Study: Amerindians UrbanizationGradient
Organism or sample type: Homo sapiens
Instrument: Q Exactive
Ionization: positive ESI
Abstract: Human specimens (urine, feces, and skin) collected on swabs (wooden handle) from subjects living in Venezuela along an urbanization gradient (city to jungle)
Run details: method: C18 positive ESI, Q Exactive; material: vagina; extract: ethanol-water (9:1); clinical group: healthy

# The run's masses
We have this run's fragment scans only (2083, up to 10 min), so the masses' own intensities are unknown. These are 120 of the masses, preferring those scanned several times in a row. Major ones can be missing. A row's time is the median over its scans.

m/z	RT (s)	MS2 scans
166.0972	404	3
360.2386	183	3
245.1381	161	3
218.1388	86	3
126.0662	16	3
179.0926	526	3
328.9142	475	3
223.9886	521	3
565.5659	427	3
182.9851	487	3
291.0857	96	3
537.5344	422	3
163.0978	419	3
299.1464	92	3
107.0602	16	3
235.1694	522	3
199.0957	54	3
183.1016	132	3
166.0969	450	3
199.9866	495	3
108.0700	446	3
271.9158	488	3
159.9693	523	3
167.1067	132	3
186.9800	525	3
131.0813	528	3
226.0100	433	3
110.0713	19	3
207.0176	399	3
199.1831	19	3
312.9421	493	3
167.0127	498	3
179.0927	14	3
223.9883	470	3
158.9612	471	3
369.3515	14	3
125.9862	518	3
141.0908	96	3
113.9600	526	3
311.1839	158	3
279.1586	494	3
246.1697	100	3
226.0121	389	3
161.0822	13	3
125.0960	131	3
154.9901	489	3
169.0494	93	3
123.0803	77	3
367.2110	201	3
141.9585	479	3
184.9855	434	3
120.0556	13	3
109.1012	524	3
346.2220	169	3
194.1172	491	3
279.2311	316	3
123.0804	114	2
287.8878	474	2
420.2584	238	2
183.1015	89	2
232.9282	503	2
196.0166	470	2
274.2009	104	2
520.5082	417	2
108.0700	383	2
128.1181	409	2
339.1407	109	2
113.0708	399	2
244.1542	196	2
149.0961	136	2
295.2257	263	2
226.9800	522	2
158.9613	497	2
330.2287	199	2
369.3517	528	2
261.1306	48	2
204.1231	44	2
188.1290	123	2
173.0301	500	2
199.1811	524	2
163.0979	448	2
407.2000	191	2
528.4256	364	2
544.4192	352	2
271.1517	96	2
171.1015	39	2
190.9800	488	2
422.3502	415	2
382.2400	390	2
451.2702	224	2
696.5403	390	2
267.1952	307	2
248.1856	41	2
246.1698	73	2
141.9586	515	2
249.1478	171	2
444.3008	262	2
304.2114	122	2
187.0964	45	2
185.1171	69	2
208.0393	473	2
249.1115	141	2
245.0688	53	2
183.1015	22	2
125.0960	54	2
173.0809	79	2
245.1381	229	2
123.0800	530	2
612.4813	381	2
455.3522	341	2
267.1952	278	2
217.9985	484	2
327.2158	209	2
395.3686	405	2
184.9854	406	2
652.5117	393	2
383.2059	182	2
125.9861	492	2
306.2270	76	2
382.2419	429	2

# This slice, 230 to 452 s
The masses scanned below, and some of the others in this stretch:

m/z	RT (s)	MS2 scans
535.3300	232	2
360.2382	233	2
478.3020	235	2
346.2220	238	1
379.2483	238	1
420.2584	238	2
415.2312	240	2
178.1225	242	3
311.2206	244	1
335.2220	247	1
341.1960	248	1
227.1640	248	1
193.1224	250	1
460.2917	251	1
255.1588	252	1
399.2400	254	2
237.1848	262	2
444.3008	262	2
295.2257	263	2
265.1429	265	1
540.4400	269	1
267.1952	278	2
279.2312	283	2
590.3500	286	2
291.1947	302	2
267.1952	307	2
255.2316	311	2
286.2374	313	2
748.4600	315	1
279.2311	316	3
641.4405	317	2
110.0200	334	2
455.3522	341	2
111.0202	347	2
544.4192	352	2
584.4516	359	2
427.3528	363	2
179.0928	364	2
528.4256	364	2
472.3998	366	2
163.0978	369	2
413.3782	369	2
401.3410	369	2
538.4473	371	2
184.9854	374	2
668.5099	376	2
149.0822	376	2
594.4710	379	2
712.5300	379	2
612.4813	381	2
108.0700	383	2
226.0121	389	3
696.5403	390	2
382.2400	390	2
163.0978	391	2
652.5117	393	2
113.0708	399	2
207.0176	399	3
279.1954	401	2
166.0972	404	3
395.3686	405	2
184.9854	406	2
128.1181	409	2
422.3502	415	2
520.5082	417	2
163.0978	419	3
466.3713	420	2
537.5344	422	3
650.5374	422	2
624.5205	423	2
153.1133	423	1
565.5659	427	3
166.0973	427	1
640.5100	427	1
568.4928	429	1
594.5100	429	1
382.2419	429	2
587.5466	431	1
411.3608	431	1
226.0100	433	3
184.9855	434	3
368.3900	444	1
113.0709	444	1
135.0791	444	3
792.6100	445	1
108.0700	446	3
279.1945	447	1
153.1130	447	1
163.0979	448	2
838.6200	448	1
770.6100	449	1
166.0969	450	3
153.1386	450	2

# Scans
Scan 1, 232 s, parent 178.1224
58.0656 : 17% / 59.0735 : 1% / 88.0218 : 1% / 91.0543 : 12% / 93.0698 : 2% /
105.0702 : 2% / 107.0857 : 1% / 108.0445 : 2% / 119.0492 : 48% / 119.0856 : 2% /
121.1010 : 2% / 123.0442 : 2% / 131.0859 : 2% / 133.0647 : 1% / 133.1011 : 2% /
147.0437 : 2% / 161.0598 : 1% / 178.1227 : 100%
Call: Ion formula C11H16NO+; adduct and structure open. (p = 1.00).
Peak assignments: 178.1227 precursor | 119.0492 C8H7O+ | 108.0445 C6H6NO+ | 91.0543 C7H7+ | 58.0656 C3H8N+
Ranked candidates for C11H16NO [M]+: 16% (2-formylphenyl)methyl-trimethylazanium, C[N+](C)(C)Cc1ccccc1C=O | 9% trimethyl(phenacyl)azanium, C[N+](C)(C)CC(=O)c1ccccc1 | 6% (3-formylphenyl)methyl-trimethylazanium, C[N+](C)(C)Cc1cccc(C=O)c1 | 69% something else

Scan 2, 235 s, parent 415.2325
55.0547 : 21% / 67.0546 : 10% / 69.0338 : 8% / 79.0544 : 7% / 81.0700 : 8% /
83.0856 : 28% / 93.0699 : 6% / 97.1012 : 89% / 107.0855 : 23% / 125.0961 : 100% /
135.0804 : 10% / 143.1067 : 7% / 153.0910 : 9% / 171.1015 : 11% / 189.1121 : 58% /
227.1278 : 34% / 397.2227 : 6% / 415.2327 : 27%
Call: Ion formula C21H35O8+; adduct and structure open. (p = 0.94).
Peak assignments: 415.2327 precursor | 397.2227 C21H33O7+ | 227.1278 C12H19O4+ | 189.1121 C9H17O4+ | 171.1015 C9H15O3+ | 153.0910 C9H13O2+ | 143.1067 C8H15O2+ | 107.0855 C8H11+ | 97.1012 C7H13+ | 93.0699 C7H9+ | 83.0856 C6H11+ | 81.0700 C6H9+ | 79.0544 C6H7+ | 69.0338 C4H5O+ | 67.0546 C5H7+ | 55.0547 C4H7+

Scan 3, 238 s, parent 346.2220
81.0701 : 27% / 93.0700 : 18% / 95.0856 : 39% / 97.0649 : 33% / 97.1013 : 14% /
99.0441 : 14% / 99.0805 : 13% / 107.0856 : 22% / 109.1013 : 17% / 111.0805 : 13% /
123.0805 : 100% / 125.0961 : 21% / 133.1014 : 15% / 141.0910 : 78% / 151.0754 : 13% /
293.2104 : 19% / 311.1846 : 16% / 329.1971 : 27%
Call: Ion C17H32NO6+, likely [M+NH4]+ of C17H28O6; structure open. (p = 0.92).
Peak assignments: 329.1971 C17H29O6+ | 311.1846 C17H27O5+ | 151.0754 C9H11O2+ | 141.0910 C8H13O2+ | 111.0805 C7H11O+ | 109.1013 C8H13+ | 107.0856 C8H11+ | 99.0805 C6H11O+ | 99.0441 C5H7O2+ | 97.1013 C7H13+ | 97.0649 C6H9O+ | 95.0856 C7H11+ | 93.0700 C7H9+ | 81.0701 C6H9+

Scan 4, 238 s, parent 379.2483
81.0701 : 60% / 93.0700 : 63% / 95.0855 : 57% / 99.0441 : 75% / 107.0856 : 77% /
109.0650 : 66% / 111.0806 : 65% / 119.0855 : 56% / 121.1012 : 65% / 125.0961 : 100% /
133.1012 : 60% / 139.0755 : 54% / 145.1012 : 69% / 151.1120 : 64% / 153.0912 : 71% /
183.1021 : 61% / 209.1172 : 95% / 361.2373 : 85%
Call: Best ion formula, uncertain: C22H35O5+. (p = 0.85).
Peak assignments: 361.2373 C22H33O4+ | 209.1172 C12H17O3+ | 183.1021 C10H15O3+ | 153.0912 C9H13O2+ | 151.1120 C10H15O+ | 145.1012 C11H13+ | 139.0755 C8H11O2+ | 119.0855 C9H11+ | 111.0806 C7H11O+ | 109.0650 C7H9O+ | 107.0856 C8H11+ | 99.0441 C5H7O2+ | 95.0855 C7H11+ | 93.0700 C7H9+ | 81.0701 C6H9+

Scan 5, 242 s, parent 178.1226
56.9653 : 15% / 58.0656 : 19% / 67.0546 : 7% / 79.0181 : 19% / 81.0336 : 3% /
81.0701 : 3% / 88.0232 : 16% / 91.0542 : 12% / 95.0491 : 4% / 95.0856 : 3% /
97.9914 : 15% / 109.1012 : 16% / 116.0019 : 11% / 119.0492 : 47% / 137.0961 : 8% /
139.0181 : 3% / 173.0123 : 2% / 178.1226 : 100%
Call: Ion C11H16NO+, likely [M]+ of C11H16NO; structure open. (p = 0.93).
Peak assignments: 178.1226 precursor | 137.0961 C9H13O+ | 119.0492 C8H7O+ | 109.1012 C8H13+ | 95.0856 C7H11+ | 95.0491 C6H7O+ | 91.0542 C7H7+ | 81.0701 C6H9+ | 81.0336 C5H5O+ | 79.0181 C5H3O+ | 67.0546 C5H7+ | 58.0656 C3H8N+
Ranked candidates for C11H16NO [M]+: 44% trimethyl(phenacyl)azanium, C[N+](C)(C)CC(=O)c1ccccc1 | 56% something else

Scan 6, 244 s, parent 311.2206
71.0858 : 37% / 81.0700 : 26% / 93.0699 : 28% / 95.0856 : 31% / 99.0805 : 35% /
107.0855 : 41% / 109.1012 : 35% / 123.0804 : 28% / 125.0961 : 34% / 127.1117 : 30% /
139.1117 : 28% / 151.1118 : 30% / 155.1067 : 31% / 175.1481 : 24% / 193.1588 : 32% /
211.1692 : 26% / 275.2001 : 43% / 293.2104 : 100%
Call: Ion formula C18H31O4+; adduct and structure open. (p = 1.00).
Peak assignments: 293.2104 C18H29O3+ | 275.2001 C18H27O2+ | 211.1692 C13H23O2+ | 193.1588 C13H21O+ | 175.1481 C13H19+ | 155.1067 C9H15O2+ | 151.1118 C10H15O+ | 139.1117 C9H15O+ | 127.1117 C8H15O+ | 109.1012 C8H13+ | 107.0855 C8H11+ | 99.0805 C6H11O+ | 95.0856 C7H11+ | 93.0699 C7H9+ | 81.0700 C6H9+ | 71.0858 C5H11+

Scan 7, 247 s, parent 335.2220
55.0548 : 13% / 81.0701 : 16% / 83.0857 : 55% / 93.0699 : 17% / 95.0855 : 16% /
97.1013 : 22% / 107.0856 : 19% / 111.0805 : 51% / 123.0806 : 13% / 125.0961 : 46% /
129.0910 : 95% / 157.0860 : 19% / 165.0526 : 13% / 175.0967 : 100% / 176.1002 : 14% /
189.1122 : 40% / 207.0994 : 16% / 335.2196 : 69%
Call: Best ion formula, uncertain: C20H31O4+. (p = 0.64).
Peak assignments: 335.2196 precursor | 189.1122 C9H17O4+ | 175.0967 C8H15O4+ | 157.0860 C8H13O3+ | 129.0910 C7H13O2+ | 111.0805 C7H11O+ | 107.0856 C8H11+ | 97.1013 C7H13+ | 95.0855 C7H11+ | 93.0699 C7H9+ | 83.0857 C6H11+ | 81.0701 C6H9+ | 55.0548 C4H7+

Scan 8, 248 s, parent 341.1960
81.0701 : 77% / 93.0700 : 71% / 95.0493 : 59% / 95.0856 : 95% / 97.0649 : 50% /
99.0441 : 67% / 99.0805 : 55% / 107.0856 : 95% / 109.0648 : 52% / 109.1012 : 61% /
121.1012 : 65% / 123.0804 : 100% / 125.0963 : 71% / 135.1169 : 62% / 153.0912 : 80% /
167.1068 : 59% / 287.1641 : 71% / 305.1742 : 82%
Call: Ion formula C18H29O6+; adduct and structure open. (p = 0.97).
Peak assignments: 305.1742 C18H25O4+ | 287.1641 C18H23O3+ | 167.1068 C10H15O2+ | 153.0912 C9H13O2+ | 135.1169 C10H15+ | 109.1012 C8H13+ | 109.0648 C7H9O+ | 107.0856 C8H11+ | 99.0805 C6H11O+ | 99.0441 C5H7O2+ | 97.0649 C6H9O+ | 95.0856 C7H11+ | 95.0493 C6H7O+ | 93.0700 C7H9+ | 81.0701 C6H9+

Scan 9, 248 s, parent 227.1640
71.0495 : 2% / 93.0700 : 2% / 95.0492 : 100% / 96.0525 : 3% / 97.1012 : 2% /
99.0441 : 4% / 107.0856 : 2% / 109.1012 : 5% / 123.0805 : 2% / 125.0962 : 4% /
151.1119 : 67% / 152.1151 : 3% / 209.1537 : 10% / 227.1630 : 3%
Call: Ion formula C13H23O3+; adduct and structure open. (p = 1.00).
Peak assignments: 227.1630 precursor | 209.1537 C13H21O2+ | 151.1119 C10H15O+ | 109.1012 C8H13+ | 99.0441 C5H7O2+ | 95.0492 C6H7O+

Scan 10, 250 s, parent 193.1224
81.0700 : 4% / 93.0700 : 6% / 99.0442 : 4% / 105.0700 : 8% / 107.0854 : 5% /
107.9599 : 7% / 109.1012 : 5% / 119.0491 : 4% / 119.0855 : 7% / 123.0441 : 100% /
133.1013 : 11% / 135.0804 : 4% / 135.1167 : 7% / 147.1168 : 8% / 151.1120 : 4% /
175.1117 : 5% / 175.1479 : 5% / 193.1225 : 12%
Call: Ion formula C12H17O2+; adduct and structure open. (p = 1.00).
Peak assignments: 193.1225 precursor | 175.1117 C12H15O+ | 151.1120 C10H15O+ | 147.1168 C11H15+ | 135.1167 C10H15+ | 123.0441 C7H7O2+ | 119.0855 C9H11+ | 119.0491 C8H7O+ | 109.1012 C8H13+ | 107.0854 C8H11+ | 105.0700 C8H9+ | 99.0442 C5H7O2+ | 93.0700 C7H9+
Ranked candidates for C12H18O3 [M+H-H2O]+: 17% Jasmonic acid, CCC=CCC1C(=O)CCC1CC(=O)O | 83% something else

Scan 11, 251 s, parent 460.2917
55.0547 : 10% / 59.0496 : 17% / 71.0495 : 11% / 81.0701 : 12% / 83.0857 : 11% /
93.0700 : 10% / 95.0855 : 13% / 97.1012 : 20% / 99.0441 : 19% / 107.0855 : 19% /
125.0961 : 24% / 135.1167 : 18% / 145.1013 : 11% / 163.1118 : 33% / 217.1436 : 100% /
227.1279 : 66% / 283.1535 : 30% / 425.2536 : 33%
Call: Ion C23H42NO8+, likely [M+NH4]+ of C23H38O8; structure open. (p = 0.99).
Peak assignments: 425.2536 C23H37O7+ | 283.1535 C15H23O5+ | 227.1279 C12H19O4+ | 217.1436 C11H21O4+ | 163.1118 C11H15O+ | 145.1013 C11H13+ | 135.1167 C10H15+ | 107.0855 C8H11+ | 99.0441 C5H7O2+ | 97.1012 C7H13+ | 95.0855 C7H11+ | 93.0700 C7H9+ | 83.0857 C6H11+ | 81.0701 C6H9+ | 71.0495 C4H7O+ | 59.0496 C3H7O+ | 55.0547 C4H7+

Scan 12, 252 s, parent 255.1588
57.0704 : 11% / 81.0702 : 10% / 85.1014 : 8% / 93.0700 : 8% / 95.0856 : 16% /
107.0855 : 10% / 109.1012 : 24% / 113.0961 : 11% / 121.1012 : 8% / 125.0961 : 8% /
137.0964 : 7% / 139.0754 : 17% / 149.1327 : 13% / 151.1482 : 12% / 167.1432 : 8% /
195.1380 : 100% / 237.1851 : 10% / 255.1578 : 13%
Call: Ion formula C14H23O4+; adduct and structure open. (p = 0.99).
Peak assignments: 255.1578 precursor | 195.1380 C12H19O2+ | 167.1432 C11H19O+ | 151.1482 C11H19+ | 149.1327 C11H17+ | 139.0754 C8H11O2+ | 137.0964 C9H13O+ | 113.0961 C7H13O+ | 109.1012 C8H13+ | 107.0855 C8H11+ | 95.0856 C7H11+ | 93.0700 C7H9+ | 85.1014 C6H13+ | 81.0702 C6H9+ | 57.0704 C4H9+

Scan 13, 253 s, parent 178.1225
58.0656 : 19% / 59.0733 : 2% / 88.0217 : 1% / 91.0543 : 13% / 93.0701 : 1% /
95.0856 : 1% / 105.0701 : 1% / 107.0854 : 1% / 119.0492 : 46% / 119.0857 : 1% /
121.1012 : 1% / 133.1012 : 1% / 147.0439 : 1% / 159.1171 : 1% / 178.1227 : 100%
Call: Ion formula C11H16NO+; adduct and structure open. (p = 1.00).
Peak assignments: 178.1227 precursor | 119.0492 C8H7O+ | 91.0543 C7H7+ | 58.0656 C3H8N+
Ranked candidates for C11H16NO [M]+: 16% (2-formylphenyl)methyl-trimethylazanium, C[N+](C)(C)Cc1ccccc1C=O | 9% trimethyl(phenacyl)azanium, C[N+](C)(C)CC(=O)c1ccccc1 | 6% (3-formylphenyl)methyl-trimethylazanium, C[N+](C)(C)Cc1cccc(C=O)c1 | 69% something else

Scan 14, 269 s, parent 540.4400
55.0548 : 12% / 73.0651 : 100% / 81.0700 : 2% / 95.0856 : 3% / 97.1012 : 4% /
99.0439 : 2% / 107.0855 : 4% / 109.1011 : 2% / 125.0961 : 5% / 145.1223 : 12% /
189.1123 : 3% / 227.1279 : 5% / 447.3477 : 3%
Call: Formula candidates: C35H58NO3+ 0.64. Under C35H58NO3+: peaks explained: 145.1223 C8H17O2+, 73.0651 C4H9O+, 55.0548 C4H7+.

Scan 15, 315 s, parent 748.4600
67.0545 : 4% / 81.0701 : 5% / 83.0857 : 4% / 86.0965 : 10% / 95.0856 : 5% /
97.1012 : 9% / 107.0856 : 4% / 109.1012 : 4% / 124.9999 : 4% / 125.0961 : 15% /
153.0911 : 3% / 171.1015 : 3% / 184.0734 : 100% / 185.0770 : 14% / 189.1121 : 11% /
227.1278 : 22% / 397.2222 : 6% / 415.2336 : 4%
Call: By mass alone: 97.1012 C7H13+, 95.0856 C7H11+, 86.0965 C5H12N+, 81.0701 C6H9+.

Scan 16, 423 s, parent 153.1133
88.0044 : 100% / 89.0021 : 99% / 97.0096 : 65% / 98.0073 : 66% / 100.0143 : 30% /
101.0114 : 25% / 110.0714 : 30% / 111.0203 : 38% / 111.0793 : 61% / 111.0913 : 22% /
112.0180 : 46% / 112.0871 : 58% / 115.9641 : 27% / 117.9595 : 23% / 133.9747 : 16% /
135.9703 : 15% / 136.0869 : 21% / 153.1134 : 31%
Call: Best ion formula, uncertain: C7H13N4+. Some main peaks are unassigned, so the spectrum may be mixed.

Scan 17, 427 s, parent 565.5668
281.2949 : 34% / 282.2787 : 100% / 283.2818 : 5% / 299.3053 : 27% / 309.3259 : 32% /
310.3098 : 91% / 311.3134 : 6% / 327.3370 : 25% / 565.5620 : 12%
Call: [M+H]+ of C36H72N2O2; probably N-[2-(hexadecanoylamino)ethyl]octadecanamide, CCCCCCCCCCCCCCCCCC(=O)NCCNC(=O)CCCCCCCCCCCCCCC or a near isomer. (p = 0.73).
Peak assignments: 565.5620 precursor | 327.3370 C20H43N2O+ | 310.3098 C20H40NO+ | 309.3259 C20H41N2+ | 299.3053 C18H39N2O+ | 282.2787 C18H36NO+ | 281.2949 C18H37N2+

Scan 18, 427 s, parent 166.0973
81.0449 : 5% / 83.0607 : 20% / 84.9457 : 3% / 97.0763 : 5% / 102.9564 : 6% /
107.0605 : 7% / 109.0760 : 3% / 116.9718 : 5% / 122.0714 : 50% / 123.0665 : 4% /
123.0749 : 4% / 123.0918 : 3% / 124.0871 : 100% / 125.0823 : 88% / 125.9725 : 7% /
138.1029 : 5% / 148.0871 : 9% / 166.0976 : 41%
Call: Ion C8H12N3O+, likely [M+H]+ of C8H11N3O; structure open. (p = 0.87).
Peak assignments: 166.0976 precursor | 148.0871 C8H10N3+ | 138.1029 C7H12N3+ | 124.0871 C6H10N3+ | 122.0714 C6H8N3+ | 107.0605 C6H7N2+ | 97.0763 C5H9N2+ | 83.0607 C4H7N2+ | 81.0449 C4H5N2+
Ranked candidates for C8H11N3O [M+H]+: 5% N-[(2-methylpyrimidin-4-yl)methyl]acetamide, CC(=O)NCc1ccnc(C)n1 | 5% CC(=O)Cc1cnc(C)nc1N (in silico) | 3% Cc1ncc(CCC=O)c(N)n1 (in silico) | 87% something else

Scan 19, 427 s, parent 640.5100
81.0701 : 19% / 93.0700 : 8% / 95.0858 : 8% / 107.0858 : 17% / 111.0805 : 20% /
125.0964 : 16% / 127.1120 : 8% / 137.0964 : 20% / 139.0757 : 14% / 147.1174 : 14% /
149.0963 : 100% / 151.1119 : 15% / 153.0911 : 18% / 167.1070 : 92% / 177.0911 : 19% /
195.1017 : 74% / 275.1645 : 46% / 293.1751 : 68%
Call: Best ion formula, uncertain: C37H70NO7+. Another ion of the same compound would help confirm this. (p = 0.59).
Peak assignments: 293.1751 C17H25O4+ | 275.1645 C17H23O3+ | 195.1017 C11H15O3+ | 177.0911 C11H13O2+ | 167.1070 C10H15O2+ | 153.0911 C9H13O2+ | 151.1119 C10H15O+ | 149.0963 C10H13O+ | 147.1174 C11H15+ | 139.0757 C8H11O2+ | 137.0964 C9H13O+ | 127.1120 C8H15O+ | 111.0805 C7H11O+ | 107.0858 C8H11+ | 95.0858 C7H11+ | 93.0700 C7H9+ | 81.0701 C6H9+

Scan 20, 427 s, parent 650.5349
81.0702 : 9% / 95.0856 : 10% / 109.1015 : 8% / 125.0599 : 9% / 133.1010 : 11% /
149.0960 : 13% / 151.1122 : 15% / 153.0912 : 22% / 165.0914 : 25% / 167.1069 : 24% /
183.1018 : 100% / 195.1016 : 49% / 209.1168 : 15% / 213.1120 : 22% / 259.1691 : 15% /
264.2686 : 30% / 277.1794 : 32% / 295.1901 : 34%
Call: Best ion formula, uncertain: C39H72NO6+. The call may need more than this one scan. (p = 0.63).
Peak assignments: 295.1901 C17H27O4+ | 277.1794 C17H25O3+ | 264.2686 C18H34N+ | 259.1691 C17H23O2+ | 213.1120 C11H17O4+ | 209.1168 C12H17O3+ | 195.1016 C11H15O3+ | 183.1018 C10H15O3+ | 167.1069 C10H15O2+ | 165.0914 C10H13O2+ | 153.0912 C9H13O2+ | 151.1122 C10H15O+ | 149.0960 C10H13O+ | 125.0599 C7H9O2+ | 109.1015 C8H13+ | 95.0856 C7H11+ | 81.0702 C6H9+

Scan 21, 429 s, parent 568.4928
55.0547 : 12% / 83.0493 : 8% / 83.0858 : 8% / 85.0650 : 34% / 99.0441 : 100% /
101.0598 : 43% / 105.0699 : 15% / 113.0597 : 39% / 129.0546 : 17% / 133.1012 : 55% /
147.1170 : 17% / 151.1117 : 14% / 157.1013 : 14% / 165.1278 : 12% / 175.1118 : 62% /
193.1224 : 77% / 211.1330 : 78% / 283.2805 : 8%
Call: Ion formula C34H66NO5+; adduct and structure open. This scan alone may not settle the call. (p = 0.92).
Peak assignments: 211.1330 C12H19O3+ | 193.1224 C12H17O2+ | 175.1118 C12H15O+ | 165.1278 C11H17O+ | 157.1013 C12H13+ | 151.1117 C10H15O+ | 147.1170 C11H15+ | 129.0546 C6H9O3+ | 113.0597 C6H9O2+ | 105.0699 C8H9+ | 101.0598 C5H9O2+ | 99.0441 C5H7O2+ | 85.0650 C5H9O+ | 83.0858 C6H11+ | 83.0493 C5H7O+ | 55.0547 C4H7+

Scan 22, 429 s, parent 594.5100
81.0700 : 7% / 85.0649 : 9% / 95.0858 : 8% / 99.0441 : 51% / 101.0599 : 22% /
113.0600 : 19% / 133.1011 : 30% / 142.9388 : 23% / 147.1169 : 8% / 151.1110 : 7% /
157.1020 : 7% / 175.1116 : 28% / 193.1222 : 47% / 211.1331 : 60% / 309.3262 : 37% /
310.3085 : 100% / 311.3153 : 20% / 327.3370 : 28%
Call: Best ion formula, uncertain: C36H68NO5+. This scan alone may not settle the call. (p = 0.64).
Peak assignments: 211.1331 C12H19O3+ | 193.1222 C12H17O2+ | 175.1116 C12H15O+ | 157.1020 C12H13+ | 151.1110 C10H15O+ | 147.1169 C11H15+ | 113.0600 C6H9O2+ | 101.0599 C5H9O2+ | 99.0441 C5H7O2+ | 95.0858 C7H11+ | 85.0649 C5H9O+ | 81.0700 C6H9+

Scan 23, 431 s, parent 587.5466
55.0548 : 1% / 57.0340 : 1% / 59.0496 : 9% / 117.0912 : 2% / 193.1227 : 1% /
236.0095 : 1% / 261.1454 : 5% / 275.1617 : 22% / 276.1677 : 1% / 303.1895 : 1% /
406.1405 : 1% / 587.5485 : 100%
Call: Appears at about the same time as scan 17, and the two masses fit one molecule, C36H72N2O2, as [M+H]+ there and [M+Na]+ here. That would make the ion C36H72N2NaO2+.

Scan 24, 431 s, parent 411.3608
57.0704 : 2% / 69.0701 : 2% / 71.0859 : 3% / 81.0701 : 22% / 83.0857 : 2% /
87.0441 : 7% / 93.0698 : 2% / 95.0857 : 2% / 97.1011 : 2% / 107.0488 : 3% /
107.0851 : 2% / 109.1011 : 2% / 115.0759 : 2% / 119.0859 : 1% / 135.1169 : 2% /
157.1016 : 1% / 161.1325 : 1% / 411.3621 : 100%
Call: Ion C29H47O+, likely [M+H]+ of C29H46O; structure open. (p = 0.78).
Peak assignments: 411.3621 precursor | 161.1325 C12H17+ | 157.1016 C12H13+ | 135.1169 C10H15+ | 119.0859 C9H11+ | 109.1011 C8H13+ | 107.0851 C8H11+ | 107.0488 C7H7O+ | 97.1011 C7H13+ | 95.0857 C7H11+ | 93.0698 C7H9+ | 83.0857 C6H11+ | 81.0701 C6H9+ | 71.0859 C5H11+ | 69.0701 C5H9+ | 57.0704 C4H9+
Ranked candidates: 32% Stigmasta-3,5-dien-7-one, CCC(CCC(C)C1CCC2C3C(=O)C=C4C=CCCC4(C)C3CCC12C)C(C)C as [M+H]+ | 6% CCC(CCC(C)C1CCC2C3C(=O)C=C4CC(O)CCC4(C)C3CCC12C)C(C)C as [M+H-H2O]+ | 4% Stigmasta-4,6-dien-3-one, CCC(CCC(C)C1CCC2C3C=CC4=CC(=O)CCC4(C)C3CCC12C)C(C)C as [M+H]+ | 58% something else

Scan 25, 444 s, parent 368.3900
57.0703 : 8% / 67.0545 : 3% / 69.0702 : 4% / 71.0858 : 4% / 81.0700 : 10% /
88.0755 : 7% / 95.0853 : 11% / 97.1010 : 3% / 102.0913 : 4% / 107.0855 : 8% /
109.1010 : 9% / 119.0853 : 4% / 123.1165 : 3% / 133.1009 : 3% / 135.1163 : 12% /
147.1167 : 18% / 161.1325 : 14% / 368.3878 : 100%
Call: Ion formula C24H50NO+; adduct and structure open. This scan alone may not settle the call. (p = 0.96).
Peak assignments: 368.3878 precursor | 135.1163 C10H15+ | 123.1165 C9H15+ | 109.1010 C8H13+ | 107.0855 C8H11+ | 102.0913 C5H12NO+ | 97.1010 C7H13+ | 95.0853 C7H11+ | 88.0755 C4H10NO+ | 81.0700 C6H9+ | 71.0858 C5H11+ | 69.0702 C5H9+ | 67.0545 C5H7+ | 57.0703 C4H9+

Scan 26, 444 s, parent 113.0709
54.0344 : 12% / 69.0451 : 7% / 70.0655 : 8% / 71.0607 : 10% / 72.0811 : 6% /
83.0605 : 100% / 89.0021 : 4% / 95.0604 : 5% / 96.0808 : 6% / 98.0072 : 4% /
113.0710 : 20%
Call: Ion C5H9N2O+, likely [M+H]+ of C5H8N2O; structure open. (p = 0.77).
Peak assignments: 113.0710 precursor | 95.0604 C5H7N2+ | 83.0605 C4H7N2+ | 71.0607 C3H7N2+ | 70.0655 C4H8N+ | 69.0451 C3H5N2+ | 54.0344 C3H4N+

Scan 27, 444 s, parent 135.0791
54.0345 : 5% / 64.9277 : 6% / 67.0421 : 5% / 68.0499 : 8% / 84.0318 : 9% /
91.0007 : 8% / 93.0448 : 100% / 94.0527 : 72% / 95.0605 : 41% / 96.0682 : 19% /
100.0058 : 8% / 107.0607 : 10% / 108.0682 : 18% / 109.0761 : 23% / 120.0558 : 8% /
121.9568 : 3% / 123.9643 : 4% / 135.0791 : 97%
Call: Precursor loses HCN to 108.0682. By mass alone: 107.0607 C6H7N2+, 95.0605 C5H7N2+, 93.0448 C5H5N2+, 68.0499 C4H6N+.

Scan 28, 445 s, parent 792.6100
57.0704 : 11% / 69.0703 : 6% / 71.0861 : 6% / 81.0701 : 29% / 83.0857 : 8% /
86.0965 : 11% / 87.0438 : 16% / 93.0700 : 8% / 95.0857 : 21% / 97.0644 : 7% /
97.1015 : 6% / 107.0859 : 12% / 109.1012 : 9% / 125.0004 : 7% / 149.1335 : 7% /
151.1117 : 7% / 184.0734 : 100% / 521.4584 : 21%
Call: By mass alone: 109.1012 C8H13+, 107.0859 C8H11+, 97.1015 C7H13+, 95.0857 C7H11+, 93.0700 C7H9+, 87.0438 C4H7O2+, 86.0965 C5H12N+, 83.0857 C6H11+, 81.0701 C6H9+, 71.0861 C5H11+, 69.0703 C5H9+, 57.0704 C4H9+.

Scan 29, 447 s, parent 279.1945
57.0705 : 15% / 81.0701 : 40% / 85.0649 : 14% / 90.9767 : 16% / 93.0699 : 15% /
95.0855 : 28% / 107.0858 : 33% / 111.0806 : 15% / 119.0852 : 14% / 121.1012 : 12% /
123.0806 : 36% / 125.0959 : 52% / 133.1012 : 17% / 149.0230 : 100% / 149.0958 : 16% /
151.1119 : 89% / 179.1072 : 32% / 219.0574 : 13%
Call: Ion formula C17H27O3+; adduct and structure open. (p = 1.00).
Peak assignments: 179.1072 C11H15O2+ | 151.1119 C10H15O+ | 149.0958 C10H13O+ | 119.0852 C9H11+ | 111.0806 C7H11O+ | 107.0858 C8H11+ | 95.0855 C7H11+ | 93.0699 C7H9+ | 85.0649 C5H9O+ | 81.0701 C6H9+ | 57.0705 C4H9+

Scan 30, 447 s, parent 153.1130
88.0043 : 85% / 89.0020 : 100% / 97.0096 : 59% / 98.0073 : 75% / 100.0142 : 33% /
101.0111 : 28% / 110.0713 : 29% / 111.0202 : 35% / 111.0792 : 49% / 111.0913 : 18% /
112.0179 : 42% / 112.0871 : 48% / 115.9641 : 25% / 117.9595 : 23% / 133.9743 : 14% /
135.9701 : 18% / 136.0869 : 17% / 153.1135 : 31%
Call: Best ion formula, uncertain: C7H13N4+.

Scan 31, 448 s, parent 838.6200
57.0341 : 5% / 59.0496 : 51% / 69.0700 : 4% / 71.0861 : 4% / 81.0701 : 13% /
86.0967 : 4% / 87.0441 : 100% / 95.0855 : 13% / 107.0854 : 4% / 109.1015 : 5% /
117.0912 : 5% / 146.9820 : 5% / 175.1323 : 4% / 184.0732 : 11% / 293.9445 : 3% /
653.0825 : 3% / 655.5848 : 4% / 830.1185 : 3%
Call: By mass alone: 117.0912 C6H13O2+, 95.0855 C7H11+, 87.0441 C4H7O2+, 81.0701 C6H9+, 59.0496 C3H7O+.

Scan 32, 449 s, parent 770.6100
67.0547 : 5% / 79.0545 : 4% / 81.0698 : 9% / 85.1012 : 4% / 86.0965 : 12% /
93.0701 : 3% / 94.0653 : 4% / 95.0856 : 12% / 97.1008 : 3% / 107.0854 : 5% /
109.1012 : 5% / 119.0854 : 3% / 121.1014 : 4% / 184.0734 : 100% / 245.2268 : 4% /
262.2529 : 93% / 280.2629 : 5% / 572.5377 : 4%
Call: By mass alone: 107.0854 C8H11+, 95.0856 C7H11+, 86.0965 C5H12N+, 81.0698 C6H9+.

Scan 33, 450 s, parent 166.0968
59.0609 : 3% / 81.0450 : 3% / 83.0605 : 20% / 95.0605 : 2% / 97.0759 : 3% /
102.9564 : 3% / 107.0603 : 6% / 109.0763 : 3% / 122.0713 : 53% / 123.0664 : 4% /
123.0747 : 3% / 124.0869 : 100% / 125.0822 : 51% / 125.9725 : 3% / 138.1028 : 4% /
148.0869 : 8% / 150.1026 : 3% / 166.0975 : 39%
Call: Ion C8H12N3O+, likely [M+H]+ of C8H11N3O; structure open. (p = 0.88).
Peak assignments: 166.0975 precursor | 148.0869 C8H10N3+ | 124.0869 C6H10N3+ | 122.0713 C6H8N3+ | 107.0603 C6H7N2+ | 83.0605 C4H7N2+
Ranked candidates for C8H11N3O [M+H]+: 5% N-[(2-methylpyrimidin-4-yl)methyl]acetamide, CC(=O)NCc1ccnc(C)n1 | 5% CC(=O)Cc1cnc(C)nc1N (in silico) | 3% Cc1ncc(CCC=O)c(N)n1 (in silico) | 87% something else

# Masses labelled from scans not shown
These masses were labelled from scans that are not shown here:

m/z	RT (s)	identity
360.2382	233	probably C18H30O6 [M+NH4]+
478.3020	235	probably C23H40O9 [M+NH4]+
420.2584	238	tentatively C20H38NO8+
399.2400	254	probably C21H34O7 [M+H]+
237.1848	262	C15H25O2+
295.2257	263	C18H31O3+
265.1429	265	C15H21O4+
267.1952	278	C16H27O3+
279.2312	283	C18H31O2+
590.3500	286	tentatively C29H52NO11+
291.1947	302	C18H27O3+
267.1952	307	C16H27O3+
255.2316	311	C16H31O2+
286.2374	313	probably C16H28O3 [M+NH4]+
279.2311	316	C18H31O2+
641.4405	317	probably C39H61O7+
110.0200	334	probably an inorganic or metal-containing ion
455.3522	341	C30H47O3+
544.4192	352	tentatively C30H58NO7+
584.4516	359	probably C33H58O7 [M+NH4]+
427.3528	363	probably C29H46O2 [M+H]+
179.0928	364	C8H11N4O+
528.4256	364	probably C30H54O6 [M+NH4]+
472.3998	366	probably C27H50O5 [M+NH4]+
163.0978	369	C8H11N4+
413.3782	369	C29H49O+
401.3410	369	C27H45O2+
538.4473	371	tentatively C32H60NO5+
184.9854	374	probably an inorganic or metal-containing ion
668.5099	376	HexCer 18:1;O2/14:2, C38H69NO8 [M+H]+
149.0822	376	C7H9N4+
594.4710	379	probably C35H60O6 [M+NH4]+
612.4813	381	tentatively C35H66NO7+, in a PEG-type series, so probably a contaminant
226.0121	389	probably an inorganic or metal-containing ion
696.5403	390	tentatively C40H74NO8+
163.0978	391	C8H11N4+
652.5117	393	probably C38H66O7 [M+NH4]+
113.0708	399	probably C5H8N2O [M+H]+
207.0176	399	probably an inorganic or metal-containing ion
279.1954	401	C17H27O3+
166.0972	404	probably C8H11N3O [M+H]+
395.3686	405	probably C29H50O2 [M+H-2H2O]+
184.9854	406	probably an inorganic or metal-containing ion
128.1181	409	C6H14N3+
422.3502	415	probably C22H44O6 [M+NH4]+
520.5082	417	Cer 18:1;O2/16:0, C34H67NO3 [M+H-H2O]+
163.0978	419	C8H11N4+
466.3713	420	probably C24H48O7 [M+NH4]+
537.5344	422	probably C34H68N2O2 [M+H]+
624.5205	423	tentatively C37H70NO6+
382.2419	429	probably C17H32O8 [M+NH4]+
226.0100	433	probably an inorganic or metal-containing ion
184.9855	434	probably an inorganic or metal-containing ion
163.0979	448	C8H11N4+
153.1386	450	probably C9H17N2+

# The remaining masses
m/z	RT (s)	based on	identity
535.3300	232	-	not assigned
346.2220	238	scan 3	probably C17H28O6 [M+NH4]+
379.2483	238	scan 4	tentatively C22H35O5+
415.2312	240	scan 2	C21H35O8+
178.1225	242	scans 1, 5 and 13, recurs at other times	probably C11H16NO [M]+ (perhaps background, or a peak's tail)
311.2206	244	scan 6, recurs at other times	C18H31O4+ (perhaps background, or a peak's tail)
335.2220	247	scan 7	tentatively C20H31O4+
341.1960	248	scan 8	C18H29O6+
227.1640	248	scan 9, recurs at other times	C13H23O3+ (perhaps background, or a peak's tail)
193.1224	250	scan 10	C12H17O2+
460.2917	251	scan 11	probably C23H38O8 [M+NH4]+
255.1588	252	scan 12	C14H23O4+
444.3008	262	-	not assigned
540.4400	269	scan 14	not assigned
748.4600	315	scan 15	not assigned
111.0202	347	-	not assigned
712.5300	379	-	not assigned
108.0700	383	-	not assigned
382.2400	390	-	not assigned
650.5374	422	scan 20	tentatively C39H72NO6+
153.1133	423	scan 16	tentatively C7H13N4+ (the spectrum may be mixed)
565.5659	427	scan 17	likely N-[2-(hexadecanoylamino)ethyl]octadecanamide or an isomer, C36H72N2O2 [M+H]+, usually a lab contaminant
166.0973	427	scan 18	probably C8H11N3O [M+H]+
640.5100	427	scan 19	tentatively C37H70NO7+
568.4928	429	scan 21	probably C34H66NO5+
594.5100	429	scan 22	tentatively C36H68NO5+
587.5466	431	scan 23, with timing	probably [M+Na]+ of the molecule that gives 565.5659 (likely N-[2-(hexadecanoylamino)ethyl]octadecanamide or an isomer), usually a lab contaminant
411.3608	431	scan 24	probably C29H46O [M+H]+
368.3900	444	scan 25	probably C24H50NO+
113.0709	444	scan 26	probably C5H8N2O [M+H]+
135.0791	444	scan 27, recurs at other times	not assigned (perhaps background, or a peak's tail)
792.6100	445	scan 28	not assigned
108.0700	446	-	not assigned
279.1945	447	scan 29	C17H27O3+
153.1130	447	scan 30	tentatively C7H13N4+
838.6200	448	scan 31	not assigned
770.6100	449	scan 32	not assigned
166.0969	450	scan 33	probably C8H11N3O [M+H]+

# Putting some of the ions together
- At 427 s, 2 masses probably come from one molecule, likely N-[2-(hexadecanoylamino)ethyl]octadecanamide or an isomer (C36H72N2O2), usually a lab contaminant: 565.5659 [M+H]+ and 587.5466 [M+Na]+.